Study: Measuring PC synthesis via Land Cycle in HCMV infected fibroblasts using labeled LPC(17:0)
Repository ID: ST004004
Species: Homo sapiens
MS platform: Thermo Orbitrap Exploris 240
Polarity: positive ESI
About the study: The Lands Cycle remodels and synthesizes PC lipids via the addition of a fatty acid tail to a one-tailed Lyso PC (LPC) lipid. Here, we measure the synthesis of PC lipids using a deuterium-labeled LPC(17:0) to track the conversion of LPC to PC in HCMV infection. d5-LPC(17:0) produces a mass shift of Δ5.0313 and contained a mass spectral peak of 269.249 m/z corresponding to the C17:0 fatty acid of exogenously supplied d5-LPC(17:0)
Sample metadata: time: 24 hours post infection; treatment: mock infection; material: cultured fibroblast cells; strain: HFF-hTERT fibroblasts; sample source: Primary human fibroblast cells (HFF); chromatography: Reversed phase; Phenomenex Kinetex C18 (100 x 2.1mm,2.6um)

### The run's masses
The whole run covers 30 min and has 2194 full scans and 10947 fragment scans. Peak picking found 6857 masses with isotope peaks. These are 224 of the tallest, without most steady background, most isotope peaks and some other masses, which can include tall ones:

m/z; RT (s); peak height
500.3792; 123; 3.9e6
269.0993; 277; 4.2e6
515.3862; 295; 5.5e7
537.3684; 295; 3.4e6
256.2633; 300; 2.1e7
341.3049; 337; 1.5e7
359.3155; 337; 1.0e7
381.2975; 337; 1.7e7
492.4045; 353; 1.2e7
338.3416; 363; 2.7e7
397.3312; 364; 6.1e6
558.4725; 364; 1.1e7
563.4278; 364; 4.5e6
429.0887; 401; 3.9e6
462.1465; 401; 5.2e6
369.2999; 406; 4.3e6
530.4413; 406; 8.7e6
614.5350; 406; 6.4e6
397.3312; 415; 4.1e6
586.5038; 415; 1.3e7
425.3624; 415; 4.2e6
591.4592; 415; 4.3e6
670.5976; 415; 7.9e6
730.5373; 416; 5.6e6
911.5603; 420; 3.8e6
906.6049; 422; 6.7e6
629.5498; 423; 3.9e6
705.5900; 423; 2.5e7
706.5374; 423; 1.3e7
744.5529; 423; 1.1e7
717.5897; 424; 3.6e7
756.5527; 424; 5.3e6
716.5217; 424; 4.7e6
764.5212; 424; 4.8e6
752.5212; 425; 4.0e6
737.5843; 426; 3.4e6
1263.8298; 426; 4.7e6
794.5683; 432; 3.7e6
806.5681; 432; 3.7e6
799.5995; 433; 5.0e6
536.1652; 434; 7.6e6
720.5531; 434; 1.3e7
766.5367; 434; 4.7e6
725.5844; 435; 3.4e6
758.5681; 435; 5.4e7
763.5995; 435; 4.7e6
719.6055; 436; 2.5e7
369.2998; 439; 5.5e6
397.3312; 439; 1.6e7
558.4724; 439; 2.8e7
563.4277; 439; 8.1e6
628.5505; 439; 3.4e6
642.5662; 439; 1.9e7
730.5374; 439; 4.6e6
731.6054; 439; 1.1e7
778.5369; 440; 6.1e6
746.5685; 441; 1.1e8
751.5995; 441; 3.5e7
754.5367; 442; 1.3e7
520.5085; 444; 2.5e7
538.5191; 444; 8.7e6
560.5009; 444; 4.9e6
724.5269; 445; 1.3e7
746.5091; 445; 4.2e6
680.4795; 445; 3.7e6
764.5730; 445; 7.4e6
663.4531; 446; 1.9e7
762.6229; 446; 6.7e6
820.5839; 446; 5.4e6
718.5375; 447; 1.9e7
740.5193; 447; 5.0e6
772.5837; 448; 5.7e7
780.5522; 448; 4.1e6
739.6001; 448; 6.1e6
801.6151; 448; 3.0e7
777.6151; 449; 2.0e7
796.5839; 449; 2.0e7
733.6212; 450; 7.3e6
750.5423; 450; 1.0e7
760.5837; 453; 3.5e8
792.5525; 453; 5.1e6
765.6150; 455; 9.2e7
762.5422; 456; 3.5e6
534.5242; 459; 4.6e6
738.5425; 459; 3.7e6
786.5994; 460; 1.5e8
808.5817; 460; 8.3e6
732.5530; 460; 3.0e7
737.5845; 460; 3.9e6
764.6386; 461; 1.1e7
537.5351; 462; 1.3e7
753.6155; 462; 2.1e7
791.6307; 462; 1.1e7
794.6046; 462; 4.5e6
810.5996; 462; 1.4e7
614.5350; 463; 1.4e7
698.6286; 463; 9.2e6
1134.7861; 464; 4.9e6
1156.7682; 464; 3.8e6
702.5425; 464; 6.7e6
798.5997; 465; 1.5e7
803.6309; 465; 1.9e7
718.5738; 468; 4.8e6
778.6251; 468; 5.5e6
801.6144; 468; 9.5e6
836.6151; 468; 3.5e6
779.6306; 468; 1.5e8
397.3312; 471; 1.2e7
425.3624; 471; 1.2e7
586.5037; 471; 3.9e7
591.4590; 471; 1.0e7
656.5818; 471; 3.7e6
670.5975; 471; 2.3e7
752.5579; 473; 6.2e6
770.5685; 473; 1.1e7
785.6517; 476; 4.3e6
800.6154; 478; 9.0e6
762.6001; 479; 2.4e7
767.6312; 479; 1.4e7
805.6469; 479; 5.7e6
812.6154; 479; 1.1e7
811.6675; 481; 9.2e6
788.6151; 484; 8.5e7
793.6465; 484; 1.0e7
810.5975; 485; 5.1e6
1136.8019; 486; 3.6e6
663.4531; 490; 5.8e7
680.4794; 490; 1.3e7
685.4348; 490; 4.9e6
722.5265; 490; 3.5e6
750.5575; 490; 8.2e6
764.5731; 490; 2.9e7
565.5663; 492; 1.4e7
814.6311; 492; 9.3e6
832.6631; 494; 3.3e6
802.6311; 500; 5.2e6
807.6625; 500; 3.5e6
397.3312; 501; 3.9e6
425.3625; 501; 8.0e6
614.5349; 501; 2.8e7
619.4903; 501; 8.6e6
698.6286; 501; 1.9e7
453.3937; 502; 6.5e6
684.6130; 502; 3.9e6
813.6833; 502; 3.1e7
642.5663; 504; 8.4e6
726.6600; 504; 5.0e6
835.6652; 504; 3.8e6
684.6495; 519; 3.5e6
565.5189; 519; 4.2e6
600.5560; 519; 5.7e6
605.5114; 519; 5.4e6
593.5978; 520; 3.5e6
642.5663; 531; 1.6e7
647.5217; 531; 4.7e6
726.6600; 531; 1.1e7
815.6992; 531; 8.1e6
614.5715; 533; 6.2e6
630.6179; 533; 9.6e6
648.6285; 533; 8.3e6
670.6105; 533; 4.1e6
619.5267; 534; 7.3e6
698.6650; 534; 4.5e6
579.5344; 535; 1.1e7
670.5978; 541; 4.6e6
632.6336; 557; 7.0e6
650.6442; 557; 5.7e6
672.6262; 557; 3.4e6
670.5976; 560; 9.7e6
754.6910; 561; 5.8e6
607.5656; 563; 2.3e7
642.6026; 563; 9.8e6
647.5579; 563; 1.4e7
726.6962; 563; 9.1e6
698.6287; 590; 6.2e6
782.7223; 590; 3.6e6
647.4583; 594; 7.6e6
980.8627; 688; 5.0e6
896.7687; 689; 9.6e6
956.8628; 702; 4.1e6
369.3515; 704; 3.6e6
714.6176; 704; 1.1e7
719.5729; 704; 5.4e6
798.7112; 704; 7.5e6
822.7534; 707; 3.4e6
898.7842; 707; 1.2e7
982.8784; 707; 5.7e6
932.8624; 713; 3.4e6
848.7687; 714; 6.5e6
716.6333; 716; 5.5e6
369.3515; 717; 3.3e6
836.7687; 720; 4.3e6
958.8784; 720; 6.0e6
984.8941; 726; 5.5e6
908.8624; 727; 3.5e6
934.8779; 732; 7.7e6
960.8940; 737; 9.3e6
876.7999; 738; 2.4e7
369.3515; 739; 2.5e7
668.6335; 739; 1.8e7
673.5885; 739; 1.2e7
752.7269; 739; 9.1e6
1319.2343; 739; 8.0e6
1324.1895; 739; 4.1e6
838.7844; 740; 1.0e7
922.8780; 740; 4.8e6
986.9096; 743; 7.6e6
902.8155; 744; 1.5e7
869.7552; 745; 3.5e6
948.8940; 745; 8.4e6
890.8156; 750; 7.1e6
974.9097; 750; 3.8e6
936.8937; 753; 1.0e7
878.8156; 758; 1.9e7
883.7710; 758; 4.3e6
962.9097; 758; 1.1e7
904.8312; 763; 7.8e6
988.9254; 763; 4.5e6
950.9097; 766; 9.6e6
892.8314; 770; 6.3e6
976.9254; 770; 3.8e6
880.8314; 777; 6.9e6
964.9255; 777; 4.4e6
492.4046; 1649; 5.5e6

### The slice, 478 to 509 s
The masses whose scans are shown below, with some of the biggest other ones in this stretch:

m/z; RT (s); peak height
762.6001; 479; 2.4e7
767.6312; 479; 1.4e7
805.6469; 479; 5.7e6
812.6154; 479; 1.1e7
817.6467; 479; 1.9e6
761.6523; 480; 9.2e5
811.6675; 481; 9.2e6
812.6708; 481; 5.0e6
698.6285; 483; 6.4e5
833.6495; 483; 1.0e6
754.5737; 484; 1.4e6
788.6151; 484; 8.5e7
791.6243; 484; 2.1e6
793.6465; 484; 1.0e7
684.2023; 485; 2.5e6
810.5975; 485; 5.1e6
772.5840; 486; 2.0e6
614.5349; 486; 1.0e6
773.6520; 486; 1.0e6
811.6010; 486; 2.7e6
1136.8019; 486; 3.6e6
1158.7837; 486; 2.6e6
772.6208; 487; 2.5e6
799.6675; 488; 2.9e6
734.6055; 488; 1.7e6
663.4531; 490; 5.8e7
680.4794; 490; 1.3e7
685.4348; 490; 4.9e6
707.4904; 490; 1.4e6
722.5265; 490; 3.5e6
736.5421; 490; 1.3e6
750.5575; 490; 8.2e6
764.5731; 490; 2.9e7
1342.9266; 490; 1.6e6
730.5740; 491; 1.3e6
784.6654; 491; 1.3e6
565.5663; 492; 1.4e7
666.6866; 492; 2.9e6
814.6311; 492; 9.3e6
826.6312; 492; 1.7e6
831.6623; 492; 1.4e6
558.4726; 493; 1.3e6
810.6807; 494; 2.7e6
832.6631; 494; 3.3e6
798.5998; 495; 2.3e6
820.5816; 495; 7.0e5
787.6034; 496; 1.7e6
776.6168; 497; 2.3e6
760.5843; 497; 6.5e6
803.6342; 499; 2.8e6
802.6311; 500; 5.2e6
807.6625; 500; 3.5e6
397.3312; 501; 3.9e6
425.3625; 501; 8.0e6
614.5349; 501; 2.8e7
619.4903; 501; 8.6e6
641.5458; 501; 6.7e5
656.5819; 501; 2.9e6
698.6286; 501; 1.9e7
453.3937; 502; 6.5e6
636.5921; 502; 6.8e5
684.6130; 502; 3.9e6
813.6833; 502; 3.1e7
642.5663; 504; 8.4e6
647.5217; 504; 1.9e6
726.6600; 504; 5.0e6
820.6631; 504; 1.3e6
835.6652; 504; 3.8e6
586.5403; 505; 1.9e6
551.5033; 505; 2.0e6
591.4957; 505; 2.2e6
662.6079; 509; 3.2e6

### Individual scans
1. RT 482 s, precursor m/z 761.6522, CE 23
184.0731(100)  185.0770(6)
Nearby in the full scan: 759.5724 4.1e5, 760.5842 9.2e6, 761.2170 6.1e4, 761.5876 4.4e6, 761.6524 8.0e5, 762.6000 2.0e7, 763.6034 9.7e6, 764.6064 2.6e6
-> Lipid SM 38:0;O2 (C43H89N2O6P, [M+H]+); chains and positions are not fixed. (p = 0.98)

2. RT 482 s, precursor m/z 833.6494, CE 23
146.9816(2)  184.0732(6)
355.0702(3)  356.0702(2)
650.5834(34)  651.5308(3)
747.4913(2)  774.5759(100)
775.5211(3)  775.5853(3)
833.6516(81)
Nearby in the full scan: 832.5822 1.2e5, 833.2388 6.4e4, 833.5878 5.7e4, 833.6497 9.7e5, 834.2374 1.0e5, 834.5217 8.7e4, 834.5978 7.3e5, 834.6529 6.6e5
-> Lipid SM 42:3;O2 (C47H91N2O6P, [M+Na]+); chains and positions are not fixed. (p = 0.95)

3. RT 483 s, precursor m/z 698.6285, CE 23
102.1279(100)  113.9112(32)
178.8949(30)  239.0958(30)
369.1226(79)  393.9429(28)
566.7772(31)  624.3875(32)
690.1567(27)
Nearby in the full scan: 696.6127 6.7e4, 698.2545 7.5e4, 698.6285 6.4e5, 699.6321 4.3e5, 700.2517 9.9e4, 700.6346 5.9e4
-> Ion formula probably C42H84NO6+.

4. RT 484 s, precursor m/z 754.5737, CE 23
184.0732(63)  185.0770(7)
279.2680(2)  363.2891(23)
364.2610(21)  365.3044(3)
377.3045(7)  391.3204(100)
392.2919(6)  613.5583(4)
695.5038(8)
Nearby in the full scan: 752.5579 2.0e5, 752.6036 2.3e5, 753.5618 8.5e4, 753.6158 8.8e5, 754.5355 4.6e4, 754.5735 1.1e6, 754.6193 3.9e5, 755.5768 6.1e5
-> The ion is C43H81NO7P+. (p = 0.99) Class: Glycerophospholipids.

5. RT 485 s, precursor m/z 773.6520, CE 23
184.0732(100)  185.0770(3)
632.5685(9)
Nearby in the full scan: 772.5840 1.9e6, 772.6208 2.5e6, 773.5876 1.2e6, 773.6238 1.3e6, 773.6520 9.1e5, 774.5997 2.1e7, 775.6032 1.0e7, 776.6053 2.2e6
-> Lipid SM 39:1;O2 (C44H89N2O6P, [M+H]+); chains and positions are not fixed. (p = 0.96)

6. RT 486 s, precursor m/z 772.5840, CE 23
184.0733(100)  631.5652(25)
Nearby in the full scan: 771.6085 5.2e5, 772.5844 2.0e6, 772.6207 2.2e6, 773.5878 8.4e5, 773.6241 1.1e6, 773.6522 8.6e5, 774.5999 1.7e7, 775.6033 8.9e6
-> The ion is C43H83NO8P+. (p = 1.00) Class: Glycerophospholipids.

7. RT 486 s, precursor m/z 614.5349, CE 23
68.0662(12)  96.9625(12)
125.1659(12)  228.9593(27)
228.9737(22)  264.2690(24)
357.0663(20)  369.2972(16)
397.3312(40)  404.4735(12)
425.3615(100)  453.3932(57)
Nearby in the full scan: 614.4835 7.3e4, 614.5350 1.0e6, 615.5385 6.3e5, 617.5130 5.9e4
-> The ion is C36H72NO6+. A better scan would help confirm this. (p = 0.98)

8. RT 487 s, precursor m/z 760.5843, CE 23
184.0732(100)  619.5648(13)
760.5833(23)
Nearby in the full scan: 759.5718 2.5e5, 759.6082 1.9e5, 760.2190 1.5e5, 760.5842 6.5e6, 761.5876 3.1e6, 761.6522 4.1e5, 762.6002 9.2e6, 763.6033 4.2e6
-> The ion is C42H83NO8P+. (p = 0.99)

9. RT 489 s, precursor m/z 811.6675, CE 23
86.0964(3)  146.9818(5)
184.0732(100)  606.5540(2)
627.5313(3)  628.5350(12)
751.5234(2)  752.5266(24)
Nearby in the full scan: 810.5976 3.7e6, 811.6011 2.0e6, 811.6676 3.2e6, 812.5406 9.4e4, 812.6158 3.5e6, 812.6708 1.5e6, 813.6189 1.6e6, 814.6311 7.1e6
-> Comes out with scan 2, and the two masses fit one molecule, C47H91N2O6P, as [M+Na]+ there and [M+H]+ here. Lipid SM 42:3;O2 (C47H91N2O6P, [M+H]+); chains and positions are not fixed. (p = 0.98)

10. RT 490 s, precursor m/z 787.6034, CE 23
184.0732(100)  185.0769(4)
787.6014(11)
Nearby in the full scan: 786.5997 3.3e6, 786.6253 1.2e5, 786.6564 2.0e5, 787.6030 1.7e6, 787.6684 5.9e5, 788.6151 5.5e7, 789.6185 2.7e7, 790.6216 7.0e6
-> The ion is C44H85NO8P+. (p = 0.98) Class: Glycerophospholipids. The selected precursor is its M+1 isotope peak.

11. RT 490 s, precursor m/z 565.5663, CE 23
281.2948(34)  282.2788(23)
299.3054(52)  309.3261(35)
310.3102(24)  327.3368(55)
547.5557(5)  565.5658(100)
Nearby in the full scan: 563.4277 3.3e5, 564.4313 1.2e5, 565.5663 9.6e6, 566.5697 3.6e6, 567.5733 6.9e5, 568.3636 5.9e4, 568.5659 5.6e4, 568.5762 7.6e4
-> The ion is C36H73N2O2+. (p = 1.00)

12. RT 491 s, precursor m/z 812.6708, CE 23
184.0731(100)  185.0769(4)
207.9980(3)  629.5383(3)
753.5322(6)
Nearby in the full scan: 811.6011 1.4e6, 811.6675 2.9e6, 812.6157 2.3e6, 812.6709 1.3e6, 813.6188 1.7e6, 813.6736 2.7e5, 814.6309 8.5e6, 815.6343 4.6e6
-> Probably SM 42:3;O2, C47H91N2O6P, as [M+H]+. The selected precursor is its M+1 isotope peak. (p = 0.89) The spectrum may be mixed.

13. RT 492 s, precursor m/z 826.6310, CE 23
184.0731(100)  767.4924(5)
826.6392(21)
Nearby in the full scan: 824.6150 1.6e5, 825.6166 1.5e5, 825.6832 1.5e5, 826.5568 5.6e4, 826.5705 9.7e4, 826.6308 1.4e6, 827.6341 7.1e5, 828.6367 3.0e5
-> C47H89NO8P+; most likely C47H88NO8P as [M+H]+. No structure assigned. (p = 0.91)

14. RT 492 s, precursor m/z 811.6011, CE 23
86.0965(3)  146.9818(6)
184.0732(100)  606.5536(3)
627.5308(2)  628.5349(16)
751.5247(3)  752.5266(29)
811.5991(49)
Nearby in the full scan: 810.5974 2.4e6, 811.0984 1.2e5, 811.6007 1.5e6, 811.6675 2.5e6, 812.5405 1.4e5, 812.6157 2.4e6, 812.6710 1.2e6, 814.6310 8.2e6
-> Probably PC 38:4, C46H84NO8P, as [M+H]+. The selected precursor is its M+1 isotope peak. (p = 0.75) The spectrum may be mixed.

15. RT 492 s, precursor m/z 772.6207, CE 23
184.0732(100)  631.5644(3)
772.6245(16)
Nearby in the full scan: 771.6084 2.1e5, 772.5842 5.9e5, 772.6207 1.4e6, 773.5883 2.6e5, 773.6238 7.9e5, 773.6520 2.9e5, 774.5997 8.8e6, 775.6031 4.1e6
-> Probably PC O-36:2, C44H86NO7P, as [M+H]+. (p = 0.90)

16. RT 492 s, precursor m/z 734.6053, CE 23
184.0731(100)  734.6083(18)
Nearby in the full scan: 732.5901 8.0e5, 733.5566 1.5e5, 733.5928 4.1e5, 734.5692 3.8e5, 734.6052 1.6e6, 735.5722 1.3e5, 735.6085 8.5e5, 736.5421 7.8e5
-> C41H85NO7P+; most likely C41H84NO7P as [M+H]+. No structure assigned. (p = 0.98) Class: Glycerophospholipids.

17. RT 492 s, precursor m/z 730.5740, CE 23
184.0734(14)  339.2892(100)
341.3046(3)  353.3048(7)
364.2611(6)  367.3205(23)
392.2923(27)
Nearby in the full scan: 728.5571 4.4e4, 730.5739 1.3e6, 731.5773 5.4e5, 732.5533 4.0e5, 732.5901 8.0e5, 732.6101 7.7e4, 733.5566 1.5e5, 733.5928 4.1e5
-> The ion is C41H81NO7P+. (p = 1.00)

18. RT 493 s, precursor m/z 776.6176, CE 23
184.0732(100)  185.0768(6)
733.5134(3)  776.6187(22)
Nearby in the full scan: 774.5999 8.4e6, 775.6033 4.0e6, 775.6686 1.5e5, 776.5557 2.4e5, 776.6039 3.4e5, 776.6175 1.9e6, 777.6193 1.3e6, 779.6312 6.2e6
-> [M+H]+ of PC 35:0, C43H86NO8P (rule-based lipid annotation). Only the total of carbons and double bonds is known.

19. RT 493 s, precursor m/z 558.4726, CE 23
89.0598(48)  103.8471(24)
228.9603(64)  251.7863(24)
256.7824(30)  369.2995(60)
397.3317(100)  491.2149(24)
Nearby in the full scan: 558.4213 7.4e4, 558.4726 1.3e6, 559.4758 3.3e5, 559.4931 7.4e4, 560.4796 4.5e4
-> Ion formula probably C32H64NO6+.

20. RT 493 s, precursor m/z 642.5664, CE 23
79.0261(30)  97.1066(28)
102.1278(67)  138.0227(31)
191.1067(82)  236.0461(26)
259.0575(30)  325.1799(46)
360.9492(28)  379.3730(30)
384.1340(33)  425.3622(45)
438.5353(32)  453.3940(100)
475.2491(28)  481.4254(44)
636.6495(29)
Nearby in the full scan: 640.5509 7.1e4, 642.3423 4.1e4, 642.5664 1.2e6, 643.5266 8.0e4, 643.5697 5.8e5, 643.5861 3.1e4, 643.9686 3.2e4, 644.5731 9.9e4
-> Ion formula probably C38H76NO6+. (p = 0.51)

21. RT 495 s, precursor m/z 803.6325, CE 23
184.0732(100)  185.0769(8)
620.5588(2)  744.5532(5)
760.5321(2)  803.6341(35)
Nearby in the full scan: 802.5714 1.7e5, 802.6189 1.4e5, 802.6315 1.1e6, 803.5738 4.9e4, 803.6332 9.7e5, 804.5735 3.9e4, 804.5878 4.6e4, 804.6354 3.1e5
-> Lipid PC 37:1 (C45H88NO8P, [M+H]+); chains and positions are not fixed. The selected precursor is its M+1 isotope peak. (p = 0.93)

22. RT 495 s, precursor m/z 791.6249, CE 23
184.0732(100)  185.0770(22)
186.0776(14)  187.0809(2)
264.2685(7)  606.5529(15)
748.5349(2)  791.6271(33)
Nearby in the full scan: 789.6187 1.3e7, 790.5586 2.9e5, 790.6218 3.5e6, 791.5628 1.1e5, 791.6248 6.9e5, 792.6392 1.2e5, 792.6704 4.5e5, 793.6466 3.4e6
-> Tentatively the lipid PE 38:1 (C43H84NO8P, [M+NH4]+). Another ion of the same compound would help confirm this. (p = 0.52)

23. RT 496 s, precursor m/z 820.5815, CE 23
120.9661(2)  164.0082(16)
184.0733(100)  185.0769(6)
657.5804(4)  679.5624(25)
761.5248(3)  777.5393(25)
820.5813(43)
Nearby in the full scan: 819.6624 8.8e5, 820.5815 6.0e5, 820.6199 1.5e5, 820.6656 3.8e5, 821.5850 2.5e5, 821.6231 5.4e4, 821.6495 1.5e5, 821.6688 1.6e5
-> Appears at about the same time as scan 18, and together they fit one molecule, C43H86NO8P, as [M+H]+ there and [M+2Na-H]+ here. Going by this scan only: The ion is C45H84NNaO8P+. (p = 0.94)

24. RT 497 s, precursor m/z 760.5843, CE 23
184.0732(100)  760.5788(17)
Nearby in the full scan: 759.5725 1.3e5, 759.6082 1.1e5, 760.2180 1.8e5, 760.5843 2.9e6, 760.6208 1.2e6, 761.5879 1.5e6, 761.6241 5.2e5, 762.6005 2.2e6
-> C42H83NO8P+; most likely C42H82NO8P as [M+H]+. No structure assigned. A better scan would help confirm this. (p = 0.87)

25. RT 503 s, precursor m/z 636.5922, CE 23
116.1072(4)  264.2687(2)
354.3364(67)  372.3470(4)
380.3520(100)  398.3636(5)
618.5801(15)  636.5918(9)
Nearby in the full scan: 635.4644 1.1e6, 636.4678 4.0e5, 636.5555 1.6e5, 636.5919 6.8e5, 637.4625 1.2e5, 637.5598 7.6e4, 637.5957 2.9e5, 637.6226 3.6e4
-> C40H78NO4+; most likely C40H77NO4 as [M+H]+. No structure assigned. (p = 0.97)

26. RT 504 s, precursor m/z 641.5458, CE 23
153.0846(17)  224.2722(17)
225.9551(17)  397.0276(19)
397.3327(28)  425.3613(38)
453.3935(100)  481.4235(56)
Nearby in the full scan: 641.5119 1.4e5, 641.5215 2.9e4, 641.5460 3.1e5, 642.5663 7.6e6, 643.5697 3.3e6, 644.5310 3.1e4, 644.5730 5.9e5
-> The ion is C40H74NaO4+. Another ion of the same compound would help confirm this. (p = 0.95)

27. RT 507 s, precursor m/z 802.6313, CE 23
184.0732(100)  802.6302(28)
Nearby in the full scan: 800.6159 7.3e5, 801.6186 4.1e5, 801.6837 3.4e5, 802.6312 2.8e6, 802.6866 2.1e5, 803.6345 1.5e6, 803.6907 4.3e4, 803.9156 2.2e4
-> C45H89NO8P+; most likely C45H88NO8P as [M+H]+. No structure assigned. (p = 0.95)

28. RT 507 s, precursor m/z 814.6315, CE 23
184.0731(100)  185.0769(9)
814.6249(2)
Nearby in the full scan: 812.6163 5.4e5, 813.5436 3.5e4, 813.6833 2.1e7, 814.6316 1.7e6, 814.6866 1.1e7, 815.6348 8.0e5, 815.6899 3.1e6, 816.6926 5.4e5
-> C46H89NO8P+; most likely C46H88NO8P as [M+H]+. No structure assigned. (p = 0.95)

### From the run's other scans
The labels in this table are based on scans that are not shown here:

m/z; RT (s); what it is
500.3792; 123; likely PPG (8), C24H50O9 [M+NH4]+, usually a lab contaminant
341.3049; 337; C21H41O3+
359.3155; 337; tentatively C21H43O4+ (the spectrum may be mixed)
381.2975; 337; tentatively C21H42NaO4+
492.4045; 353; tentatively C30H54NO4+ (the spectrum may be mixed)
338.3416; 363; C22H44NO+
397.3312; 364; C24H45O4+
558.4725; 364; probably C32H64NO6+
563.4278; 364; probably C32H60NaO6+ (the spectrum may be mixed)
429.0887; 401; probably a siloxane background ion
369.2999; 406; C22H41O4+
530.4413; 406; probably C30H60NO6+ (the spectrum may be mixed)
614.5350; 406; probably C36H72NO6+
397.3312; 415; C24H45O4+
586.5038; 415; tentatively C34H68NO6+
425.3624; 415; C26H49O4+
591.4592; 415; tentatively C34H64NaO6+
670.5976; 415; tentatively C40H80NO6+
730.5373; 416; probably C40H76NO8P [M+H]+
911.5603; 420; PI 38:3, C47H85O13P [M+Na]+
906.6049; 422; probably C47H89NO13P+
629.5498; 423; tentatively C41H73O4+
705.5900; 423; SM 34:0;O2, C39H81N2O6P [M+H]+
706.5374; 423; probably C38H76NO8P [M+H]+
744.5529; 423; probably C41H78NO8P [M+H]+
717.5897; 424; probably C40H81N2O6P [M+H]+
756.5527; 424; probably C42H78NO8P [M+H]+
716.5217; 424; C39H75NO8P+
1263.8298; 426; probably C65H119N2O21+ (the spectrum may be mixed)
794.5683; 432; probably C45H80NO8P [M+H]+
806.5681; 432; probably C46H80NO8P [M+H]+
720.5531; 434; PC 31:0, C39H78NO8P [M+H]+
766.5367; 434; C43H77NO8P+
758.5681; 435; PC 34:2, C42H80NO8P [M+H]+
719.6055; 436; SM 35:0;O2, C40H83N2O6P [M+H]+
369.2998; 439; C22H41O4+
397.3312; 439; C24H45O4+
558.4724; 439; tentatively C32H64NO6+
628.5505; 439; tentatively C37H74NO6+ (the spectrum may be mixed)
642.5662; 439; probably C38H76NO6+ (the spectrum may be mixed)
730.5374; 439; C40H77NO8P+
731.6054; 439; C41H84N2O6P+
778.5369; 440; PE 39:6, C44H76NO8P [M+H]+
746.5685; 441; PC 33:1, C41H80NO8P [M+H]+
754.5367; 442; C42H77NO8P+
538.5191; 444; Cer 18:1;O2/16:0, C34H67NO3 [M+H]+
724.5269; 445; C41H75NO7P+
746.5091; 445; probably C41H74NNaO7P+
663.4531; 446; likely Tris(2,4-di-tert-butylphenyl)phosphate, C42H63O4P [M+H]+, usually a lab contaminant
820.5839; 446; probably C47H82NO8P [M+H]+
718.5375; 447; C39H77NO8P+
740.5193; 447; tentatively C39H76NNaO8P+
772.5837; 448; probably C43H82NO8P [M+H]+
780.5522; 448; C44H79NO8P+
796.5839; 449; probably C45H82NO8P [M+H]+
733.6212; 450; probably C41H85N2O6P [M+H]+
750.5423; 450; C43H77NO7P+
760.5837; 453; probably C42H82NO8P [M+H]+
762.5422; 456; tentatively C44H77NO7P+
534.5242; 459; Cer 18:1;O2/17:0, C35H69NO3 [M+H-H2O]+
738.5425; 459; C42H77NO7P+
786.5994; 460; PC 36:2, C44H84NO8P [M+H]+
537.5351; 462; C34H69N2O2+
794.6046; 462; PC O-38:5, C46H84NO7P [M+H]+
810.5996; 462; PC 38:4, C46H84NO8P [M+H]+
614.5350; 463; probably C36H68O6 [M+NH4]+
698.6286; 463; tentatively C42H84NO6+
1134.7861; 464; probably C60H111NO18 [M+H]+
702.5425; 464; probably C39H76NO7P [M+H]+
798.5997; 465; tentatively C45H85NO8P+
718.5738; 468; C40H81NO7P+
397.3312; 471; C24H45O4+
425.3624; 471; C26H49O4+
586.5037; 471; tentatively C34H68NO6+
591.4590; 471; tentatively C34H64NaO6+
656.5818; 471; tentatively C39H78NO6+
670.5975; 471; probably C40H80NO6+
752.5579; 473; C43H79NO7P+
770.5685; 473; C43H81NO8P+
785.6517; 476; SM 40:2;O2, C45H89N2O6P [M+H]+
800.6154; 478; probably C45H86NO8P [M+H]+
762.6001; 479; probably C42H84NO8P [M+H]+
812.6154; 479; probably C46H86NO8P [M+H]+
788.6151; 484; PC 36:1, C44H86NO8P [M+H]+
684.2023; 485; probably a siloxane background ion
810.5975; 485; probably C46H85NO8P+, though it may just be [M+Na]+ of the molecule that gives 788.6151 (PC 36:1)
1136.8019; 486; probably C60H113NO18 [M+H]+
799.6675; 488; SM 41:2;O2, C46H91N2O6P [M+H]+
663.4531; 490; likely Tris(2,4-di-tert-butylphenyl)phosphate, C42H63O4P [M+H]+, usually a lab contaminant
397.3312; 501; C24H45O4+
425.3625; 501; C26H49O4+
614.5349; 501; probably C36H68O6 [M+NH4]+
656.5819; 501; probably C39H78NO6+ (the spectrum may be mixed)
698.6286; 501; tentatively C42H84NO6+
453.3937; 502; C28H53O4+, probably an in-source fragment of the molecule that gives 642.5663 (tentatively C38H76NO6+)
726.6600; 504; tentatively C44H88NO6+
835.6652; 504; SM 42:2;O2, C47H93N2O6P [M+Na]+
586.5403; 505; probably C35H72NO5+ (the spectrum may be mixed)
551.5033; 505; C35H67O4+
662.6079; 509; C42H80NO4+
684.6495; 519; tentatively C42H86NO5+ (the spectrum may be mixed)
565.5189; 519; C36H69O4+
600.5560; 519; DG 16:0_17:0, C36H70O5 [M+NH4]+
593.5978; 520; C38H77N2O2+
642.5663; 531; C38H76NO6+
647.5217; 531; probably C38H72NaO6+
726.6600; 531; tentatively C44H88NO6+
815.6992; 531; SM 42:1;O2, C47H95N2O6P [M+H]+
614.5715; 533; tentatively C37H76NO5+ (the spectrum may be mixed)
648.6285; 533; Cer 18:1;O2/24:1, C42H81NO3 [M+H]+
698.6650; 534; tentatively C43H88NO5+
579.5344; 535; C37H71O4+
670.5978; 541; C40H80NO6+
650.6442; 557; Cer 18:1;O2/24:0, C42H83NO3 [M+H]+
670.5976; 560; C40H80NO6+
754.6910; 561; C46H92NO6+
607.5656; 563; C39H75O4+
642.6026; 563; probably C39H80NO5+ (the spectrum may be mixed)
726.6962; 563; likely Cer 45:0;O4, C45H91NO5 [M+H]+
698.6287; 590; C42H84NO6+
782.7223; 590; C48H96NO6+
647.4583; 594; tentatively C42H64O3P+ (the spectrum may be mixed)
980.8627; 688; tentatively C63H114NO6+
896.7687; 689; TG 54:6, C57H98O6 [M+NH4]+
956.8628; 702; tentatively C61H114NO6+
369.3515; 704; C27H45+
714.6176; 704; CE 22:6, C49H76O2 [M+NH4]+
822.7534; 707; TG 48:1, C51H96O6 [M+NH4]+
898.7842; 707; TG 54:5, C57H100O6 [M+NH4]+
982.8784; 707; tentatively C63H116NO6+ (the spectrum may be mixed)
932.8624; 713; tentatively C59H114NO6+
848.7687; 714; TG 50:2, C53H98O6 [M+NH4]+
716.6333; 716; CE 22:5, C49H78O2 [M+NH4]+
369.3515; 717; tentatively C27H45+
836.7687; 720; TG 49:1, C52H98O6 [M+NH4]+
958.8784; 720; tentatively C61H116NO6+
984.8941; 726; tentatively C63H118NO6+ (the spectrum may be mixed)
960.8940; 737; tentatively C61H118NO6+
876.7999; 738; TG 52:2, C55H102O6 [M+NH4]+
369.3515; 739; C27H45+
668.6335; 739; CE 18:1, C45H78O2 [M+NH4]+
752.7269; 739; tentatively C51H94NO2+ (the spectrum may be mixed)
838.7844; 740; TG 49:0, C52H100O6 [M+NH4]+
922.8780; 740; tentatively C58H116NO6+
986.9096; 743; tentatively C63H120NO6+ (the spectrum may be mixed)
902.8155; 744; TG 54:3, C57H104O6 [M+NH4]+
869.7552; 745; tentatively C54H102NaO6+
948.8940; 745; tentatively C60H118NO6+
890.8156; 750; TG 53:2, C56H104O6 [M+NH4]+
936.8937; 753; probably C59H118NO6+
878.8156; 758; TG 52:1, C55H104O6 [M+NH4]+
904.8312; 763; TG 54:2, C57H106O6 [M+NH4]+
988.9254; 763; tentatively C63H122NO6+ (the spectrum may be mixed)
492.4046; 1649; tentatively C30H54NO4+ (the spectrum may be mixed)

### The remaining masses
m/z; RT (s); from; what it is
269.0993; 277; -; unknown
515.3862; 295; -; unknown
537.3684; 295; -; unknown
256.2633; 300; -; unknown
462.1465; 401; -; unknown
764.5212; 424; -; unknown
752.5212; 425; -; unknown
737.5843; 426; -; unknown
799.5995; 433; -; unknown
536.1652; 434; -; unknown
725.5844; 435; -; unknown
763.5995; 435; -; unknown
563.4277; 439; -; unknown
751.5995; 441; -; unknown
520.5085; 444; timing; probably [M+H-H2O]+ of the molecule that gives 538.5191 (Cer 18:1;O2/16:0)
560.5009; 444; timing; probably [M+Na]+ of the molecule that gives 538.5191 (Cer 18:1;O2/16:0)
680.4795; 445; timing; probably [M+NH4]+ of the molecule that gives 663.4531 (likely Tris(2,4-di-tert-butylphenyl)phosphate), usually a lab contaminant
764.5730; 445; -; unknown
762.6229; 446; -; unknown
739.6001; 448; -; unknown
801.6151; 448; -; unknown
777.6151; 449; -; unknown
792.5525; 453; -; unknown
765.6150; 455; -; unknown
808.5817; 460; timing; probably [M+Na]+ of the molecule that gives 786.5994 (PC 36:2)
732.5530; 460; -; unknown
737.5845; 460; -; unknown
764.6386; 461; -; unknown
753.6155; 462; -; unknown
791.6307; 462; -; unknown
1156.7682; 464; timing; probably [M+Na]+ of the molecule that gives 1134.7861 (C60H111NO18)
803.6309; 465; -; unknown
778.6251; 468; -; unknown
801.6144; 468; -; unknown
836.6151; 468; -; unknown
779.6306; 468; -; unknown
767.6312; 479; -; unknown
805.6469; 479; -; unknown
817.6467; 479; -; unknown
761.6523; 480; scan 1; SM 38:0;O2, C43H89N2O6P [M+H]+
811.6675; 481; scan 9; SM 42:3;O2, C47H91N2O6P [M+H]+
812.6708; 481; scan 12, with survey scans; probably an isotope peak of 811.6675
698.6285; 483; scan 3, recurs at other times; tentatively C42H84NO6+ (perhaps background, or a peak's tail)
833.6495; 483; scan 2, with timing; probably [M+Na]+ of the molecule that gives 811.6675 (SM 42:3;O2)
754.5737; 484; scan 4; C43H81NO7P+
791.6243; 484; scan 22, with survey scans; probably an isotope peak of 788.6151, and not the ion that its scan alone suggests
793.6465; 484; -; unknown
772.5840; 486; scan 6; C43H83NO8P+
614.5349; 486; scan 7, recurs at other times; probably C36H72NO6+ (perhaps background, or a peak's tail)
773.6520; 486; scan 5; SM 39:1;O2, C44H89N2O6P [M+H]+
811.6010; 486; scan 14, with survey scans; probably an isotope peak of 810.5975
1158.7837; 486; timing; probably [M+Na]+ of the molecule that gives 1136.8019 (C60H113NO18)
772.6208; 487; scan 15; likely PC O-36:2, C44H86NO7P [M+H]+
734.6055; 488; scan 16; probably C41H84NO7P [M+H]+
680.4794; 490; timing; probably [M+NH4]+ of the molecule that gives 663.4531 (likely Tris(2,4-di-tert-butylphenyl)phosphate), usually a lab contaminant
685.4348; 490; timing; probably [M+Na]+ of the molecule that gives 663.4531 (likely Tris(2,4-di-tert-butylphenyl)phosphate), usually a lab contaminant
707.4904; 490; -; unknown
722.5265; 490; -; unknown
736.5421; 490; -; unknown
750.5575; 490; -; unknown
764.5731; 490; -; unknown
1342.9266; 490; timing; probably [2M+NH4]+ of the molecule that gives 663.4531 (likely Tris(2,4-di-tert-butylphenyl)phosphate), usually a lab contaminant
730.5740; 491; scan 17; C41H81NO7P+
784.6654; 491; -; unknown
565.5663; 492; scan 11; C36H73N2O2+
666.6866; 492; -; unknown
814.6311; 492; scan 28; probably C46H88NO8P [M+H]+
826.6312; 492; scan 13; probably C47H88NO8P [M+H]+
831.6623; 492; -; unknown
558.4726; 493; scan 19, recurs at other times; tentatively C32H64NO6+ (perhaps background, or a peak's tail)
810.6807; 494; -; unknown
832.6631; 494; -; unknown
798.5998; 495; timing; probably [M+Na]+ of the molecule that gives 776.6168 (PC 35:0)
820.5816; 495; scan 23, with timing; C45H84NNaO8P+, though it may just be [M+2Na-H]+ of the molecule that gives 776.6168 (PC 35:0)
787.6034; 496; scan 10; perhaps an isotope peak of C44H85NO8P+
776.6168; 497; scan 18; PC 35:0, C43H86NO8P [M+H]+
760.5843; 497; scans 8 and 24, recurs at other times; probably C42H82NO8P [M+H]+ (perhaps background, or a peak's tail)
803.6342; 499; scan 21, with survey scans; probably an isotope peak of 802.6311
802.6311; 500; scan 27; probably C45H88NO8P [M+H]+
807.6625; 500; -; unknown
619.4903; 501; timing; probably [M+Na]+ of the molecule that gives 614.5349 (C36H68O6)
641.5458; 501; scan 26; probably C40H74NaO4+
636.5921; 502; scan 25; probably C40H77NO4 [M+H]+
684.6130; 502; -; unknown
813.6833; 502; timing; probably [M+H]+ of the molecule that gives 835.6652 (SM 42:2;O2)
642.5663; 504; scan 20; tentatively C38H76NO6+
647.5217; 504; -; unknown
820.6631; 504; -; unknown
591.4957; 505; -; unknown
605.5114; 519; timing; probably [M+Na]+ of the molecule that gives 600.5560 (DG 16:0_17:0)
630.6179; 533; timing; probably [M+H-H2O]+ of the molecule that gives 648.6285 (Cer 18:1;O2/24:1)
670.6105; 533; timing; probably [M+Na]+ of the molecule that gives 648.6285 (Cer 18:1;O2/24:1)
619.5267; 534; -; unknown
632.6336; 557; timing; probably [M+H-H2O]+ of the molecule that gives 650.6442 (Cer 18:1;O2/24:0)
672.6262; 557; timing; probably [M+Na]+ of the molecule that gives 650.6442 (Cer 18:1;O2/24:0)
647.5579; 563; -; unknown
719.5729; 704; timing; probably [M+Na]+ of the molecule that gives 714.6176 (CE 22:6)
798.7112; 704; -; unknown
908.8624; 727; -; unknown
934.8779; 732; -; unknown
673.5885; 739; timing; probably [M+Na]+ of the molecule that gives 668.6335 (CE 18:1)
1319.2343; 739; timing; probably [2M+NH4]+ of the molecule that gives 668.6335 (CE 18:1)
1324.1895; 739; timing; probably [2M+Na]+ of the molecule that gives 668.6335 (CE 18:1)
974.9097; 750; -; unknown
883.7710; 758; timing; probably [M+Na]+ of the molecule that gives 878.8156 (TG 52:1)
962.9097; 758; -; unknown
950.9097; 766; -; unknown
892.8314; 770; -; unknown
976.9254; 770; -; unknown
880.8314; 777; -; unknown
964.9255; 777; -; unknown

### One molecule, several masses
- At 444 s, 3 masses probably come from one molecule, Cer 18:1;O2/16:0 (C34H67NO3): 538.5191 [M+H]+, 560.5009 [M+Na]+ and 520.5085 [M+H-H2O]+.
- At 446 s, 2 masses probably come from one molecule, likely Tris(2,4-di-tert-butylphenyl)phosphate (C42H63O4P), usually a lab contaminant: 663.4531 [M+H]+ and 680.4795 [M+NH4]+.
- At 460 s, 2 masses probably come from one molecule, PC 36:2 (C44H84NO8P): 786.5994 [M+H]+ and 808.5817 [M+Na]+.
- At 464 s, 2 masses probably come from one molecule, C60H111NO18: 1134.7861 [M+H]+ and 1156.7682 [M+Na]+.
- At 481 s, 2 masses probably come from one molecule, SM 42:3;O2 (C47H91N2O6P): 811.6675 [M+H]+ and 833.6495 [M+Na]+.
- At 486 s, 2 masses probably come from one molecule, C60H113NO18: 1136.8019 [M+H]+ and 1158.7837 [M+Na]+.
- At 490 s, 4 masses probably come from one molecule, likely Tris(2,4-di-tert-butylphenyl)phosphate (C42H63O4P), usually a lab contaminant: 663.4531 [M+H]+, 685.4348 [M+Na]+, 680.4794 [M+NH4]+ and 1342.9266 [2M+NH4]+.
- At 497 s, 2 masses probably come from one molecule, PC 35:0 (C43H86NO8P): 776.6168 [M+H]+ and 798.5998 [M+Na]+.
- At 501 s, 2 masses probably come from one molecule, C36H68O6: 614.5349 [M+NH4]+ and 619.4903 [M+Na]+.
- At 504 s, 2 masses probably come from one molecule, SM 42:2;O2 (C47H93N2O6P): 835.6652 [M+Na]+ and 813.6833 [M+H]+.
- At 519 s, 2 masses probably come from one molecule, DG 16:0_17:0 (C36H70O5): 600.5560 [M+NH4]+ and 605.5114 [M+Na]+.
- At 533 s, 3 masses probably come from one molecule, Cer 18:1;O2/24:1 (C42H81NO3): 648.6285 [M+H]+, 670.6105 [M+Na]+ and 630.6179 [M+H-H2O]+.
- At 557 s, 3 masses probably come from one molecule, Cer 18:1;O2/24:0 (C42H83NO3): 650.6442 [M+H]+, 672.6262 [M+Na]+ and 632.6336 [M+H-H2O]+.
- At 704 s, 2 masses probably come from one molecule, CE 22:6 (C49H76O2): 714.6176 [M+NH4]+ and 719.5729 [M+Na]+.
- At 739 s, 4 masses probably come from one molecule, CE 18:1 (C45H78O2): 668.6335 [M+NH4]+, 673.5885 [M+Na]+, 1324.1895 [2M+Na]+ and 1319.2343 [2M+NH4]+.
- At 758 s, 2 masses probably come from one molecule, TG 52:1 (C55H104O6): 878.8156 [M+NH4]+ and 883.7710 [M+Na]+.